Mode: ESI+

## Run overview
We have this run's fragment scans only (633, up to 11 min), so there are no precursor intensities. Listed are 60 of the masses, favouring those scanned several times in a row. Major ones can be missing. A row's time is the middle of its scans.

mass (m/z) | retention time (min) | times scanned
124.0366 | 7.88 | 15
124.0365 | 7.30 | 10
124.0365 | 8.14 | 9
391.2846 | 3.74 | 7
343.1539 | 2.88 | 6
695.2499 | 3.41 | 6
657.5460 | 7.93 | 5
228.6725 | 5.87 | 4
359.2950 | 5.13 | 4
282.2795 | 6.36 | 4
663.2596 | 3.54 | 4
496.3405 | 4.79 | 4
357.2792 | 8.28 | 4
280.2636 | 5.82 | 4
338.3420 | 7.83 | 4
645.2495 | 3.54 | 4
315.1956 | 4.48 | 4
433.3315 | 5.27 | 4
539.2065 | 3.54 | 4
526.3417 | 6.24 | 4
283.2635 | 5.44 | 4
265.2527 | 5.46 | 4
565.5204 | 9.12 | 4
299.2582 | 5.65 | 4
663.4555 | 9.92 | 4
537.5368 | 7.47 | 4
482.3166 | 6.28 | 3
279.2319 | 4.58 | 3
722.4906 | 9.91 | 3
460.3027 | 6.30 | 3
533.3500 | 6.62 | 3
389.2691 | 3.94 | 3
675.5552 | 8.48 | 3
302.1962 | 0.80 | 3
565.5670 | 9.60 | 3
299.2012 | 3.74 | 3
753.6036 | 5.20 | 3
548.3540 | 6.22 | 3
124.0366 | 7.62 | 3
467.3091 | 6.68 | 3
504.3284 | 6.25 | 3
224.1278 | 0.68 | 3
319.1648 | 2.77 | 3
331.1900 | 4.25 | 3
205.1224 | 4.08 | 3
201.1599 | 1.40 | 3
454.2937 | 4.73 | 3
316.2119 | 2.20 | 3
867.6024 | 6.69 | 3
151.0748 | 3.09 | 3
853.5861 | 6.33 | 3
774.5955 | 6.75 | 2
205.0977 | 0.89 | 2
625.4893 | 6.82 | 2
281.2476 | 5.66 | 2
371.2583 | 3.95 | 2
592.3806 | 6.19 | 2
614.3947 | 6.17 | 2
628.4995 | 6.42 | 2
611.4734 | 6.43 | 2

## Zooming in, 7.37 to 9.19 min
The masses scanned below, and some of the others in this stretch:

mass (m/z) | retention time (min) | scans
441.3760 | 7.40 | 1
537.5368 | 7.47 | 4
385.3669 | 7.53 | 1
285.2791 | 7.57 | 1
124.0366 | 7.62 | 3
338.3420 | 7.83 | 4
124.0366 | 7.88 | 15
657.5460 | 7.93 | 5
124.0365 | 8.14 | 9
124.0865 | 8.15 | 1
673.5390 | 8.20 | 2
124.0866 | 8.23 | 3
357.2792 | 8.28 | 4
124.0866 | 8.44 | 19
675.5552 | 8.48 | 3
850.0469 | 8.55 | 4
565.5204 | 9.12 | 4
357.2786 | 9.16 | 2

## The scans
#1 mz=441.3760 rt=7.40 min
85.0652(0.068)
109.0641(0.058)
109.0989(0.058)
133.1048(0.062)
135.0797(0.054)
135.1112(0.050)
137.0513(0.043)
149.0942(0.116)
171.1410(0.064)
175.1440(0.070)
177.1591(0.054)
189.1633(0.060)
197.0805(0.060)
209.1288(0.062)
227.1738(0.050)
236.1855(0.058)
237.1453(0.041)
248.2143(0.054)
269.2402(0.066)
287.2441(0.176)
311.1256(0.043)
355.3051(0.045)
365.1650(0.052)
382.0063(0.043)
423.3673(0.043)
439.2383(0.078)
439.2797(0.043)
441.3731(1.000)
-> Best ion formula, uncertain: C30H49O2+. A better scan would help confirm this.

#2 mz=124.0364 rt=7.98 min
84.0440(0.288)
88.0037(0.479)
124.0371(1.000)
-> Best ion formula, uncertain: C4H7NNaO2+. A better scan would help confirm this.

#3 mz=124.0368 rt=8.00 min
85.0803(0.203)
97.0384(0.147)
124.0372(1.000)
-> Best ion formula, uncertain: C4H7NNaO2+. A better scan would help confirm this.

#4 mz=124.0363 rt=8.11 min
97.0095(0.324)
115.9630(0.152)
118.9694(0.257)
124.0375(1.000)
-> Best ion formula, uncertain: C4H7NNaO2+. A better scan would help confirm this.

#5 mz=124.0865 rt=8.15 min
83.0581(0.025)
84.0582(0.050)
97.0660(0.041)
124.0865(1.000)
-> Best ion formula, uncertain: C6H10N3+.

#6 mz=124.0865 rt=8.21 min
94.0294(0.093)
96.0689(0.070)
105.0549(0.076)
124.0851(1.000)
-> Best ion formula, uncertain: C6H10N3+. A better scan would help confirm this.

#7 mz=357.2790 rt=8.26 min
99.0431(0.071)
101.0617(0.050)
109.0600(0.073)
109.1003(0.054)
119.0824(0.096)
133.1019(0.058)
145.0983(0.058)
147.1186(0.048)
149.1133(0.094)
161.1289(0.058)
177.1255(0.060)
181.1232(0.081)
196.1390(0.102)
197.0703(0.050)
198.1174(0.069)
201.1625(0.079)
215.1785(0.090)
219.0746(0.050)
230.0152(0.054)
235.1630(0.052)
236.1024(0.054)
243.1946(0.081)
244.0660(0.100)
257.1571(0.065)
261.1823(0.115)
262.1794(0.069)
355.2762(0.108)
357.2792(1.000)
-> Best ion formula, uncertain: C24H37O2+.

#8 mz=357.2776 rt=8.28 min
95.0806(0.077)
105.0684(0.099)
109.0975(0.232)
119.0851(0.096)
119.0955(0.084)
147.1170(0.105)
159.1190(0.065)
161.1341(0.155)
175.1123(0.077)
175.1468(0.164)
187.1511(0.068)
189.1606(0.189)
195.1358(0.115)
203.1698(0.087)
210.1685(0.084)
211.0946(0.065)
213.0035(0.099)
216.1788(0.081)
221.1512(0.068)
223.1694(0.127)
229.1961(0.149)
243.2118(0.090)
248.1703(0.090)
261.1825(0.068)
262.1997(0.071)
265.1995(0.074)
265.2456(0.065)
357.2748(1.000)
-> Fragments with one fitting formula: 147.1170 C11H15+, 119.0851 C9H11+.

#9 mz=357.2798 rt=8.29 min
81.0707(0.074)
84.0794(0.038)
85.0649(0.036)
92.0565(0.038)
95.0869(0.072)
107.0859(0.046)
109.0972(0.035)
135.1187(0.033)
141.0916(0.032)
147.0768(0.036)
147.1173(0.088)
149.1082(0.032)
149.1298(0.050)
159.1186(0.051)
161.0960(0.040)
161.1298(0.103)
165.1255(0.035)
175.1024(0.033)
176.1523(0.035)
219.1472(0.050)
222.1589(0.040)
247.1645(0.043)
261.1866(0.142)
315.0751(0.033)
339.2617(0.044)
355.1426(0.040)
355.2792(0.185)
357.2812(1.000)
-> Fragments with one fitting formula: 147.1173 C11H15+, 141.0916 C8H13O2+, 107.0859 C8H11+, 81.0707 C6H9+.

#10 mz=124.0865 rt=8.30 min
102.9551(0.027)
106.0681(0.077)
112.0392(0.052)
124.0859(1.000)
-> Best ion formula, uncertain: C6H10N3+.

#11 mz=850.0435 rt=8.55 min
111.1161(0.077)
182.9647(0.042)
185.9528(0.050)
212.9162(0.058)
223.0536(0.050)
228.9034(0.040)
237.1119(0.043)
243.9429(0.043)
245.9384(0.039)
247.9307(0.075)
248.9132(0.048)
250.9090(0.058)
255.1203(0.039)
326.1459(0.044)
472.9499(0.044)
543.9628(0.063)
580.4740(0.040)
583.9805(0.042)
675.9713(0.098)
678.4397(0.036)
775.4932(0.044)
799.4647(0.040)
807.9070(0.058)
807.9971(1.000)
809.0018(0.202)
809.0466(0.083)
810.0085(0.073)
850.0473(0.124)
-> Neutral losses: C3H6 to 807.9971. Fragments with one fitting formula: 111.1161 C8H15+.

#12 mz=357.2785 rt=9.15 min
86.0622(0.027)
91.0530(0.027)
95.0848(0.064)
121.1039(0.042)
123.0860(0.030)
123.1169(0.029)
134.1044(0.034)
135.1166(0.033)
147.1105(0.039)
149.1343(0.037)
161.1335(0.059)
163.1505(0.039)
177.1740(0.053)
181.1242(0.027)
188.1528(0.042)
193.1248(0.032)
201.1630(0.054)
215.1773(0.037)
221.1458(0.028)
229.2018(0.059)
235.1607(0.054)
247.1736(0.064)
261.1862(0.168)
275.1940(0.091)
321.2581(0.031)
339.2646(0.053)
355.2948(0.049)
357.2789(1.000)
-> The ion is C24H37O2+.

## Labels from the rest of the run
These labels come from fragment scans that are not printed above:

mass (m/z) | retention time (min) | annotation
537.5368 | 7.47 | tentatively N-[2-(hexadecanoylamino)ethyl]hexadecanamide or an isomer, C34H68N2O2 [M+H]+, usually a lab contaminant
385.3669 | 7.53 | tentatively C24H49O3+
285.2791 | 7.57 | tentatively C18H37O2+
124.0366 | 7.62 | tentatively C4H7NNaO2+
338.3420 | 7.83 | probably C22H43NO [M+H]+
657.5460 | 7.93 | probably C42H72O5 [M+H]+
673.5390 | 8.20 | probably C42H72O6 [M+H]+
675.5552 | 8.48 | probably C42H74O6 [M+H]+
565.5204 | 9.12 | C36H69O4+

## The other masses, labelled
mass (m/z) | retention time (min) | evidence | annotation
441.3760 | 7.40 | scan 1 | tentatively C30H49O2+
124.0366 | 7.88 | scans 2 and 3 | tentatively C4H7NNaO2+
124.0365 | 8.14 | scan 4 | tentatively C4H7NNaO2+
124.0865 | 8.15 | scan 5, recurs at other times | tentatively C6H10N3+ (perhaps background, or a peak's tail)
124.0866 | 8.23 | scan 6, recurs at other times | tentatively C6H10N3+ (perhaps background, or a peak's tail)
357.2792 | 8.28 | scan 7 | tentatively C24H37O2+
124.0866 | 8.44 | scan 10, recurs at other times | tentatively C6H10N3+ (perhaps background, or a peak's tail)
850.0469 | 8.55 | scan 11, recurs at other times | unassigned (perhaps background, or a peak's tail)
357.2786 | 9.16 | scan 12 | probably C24H37O2+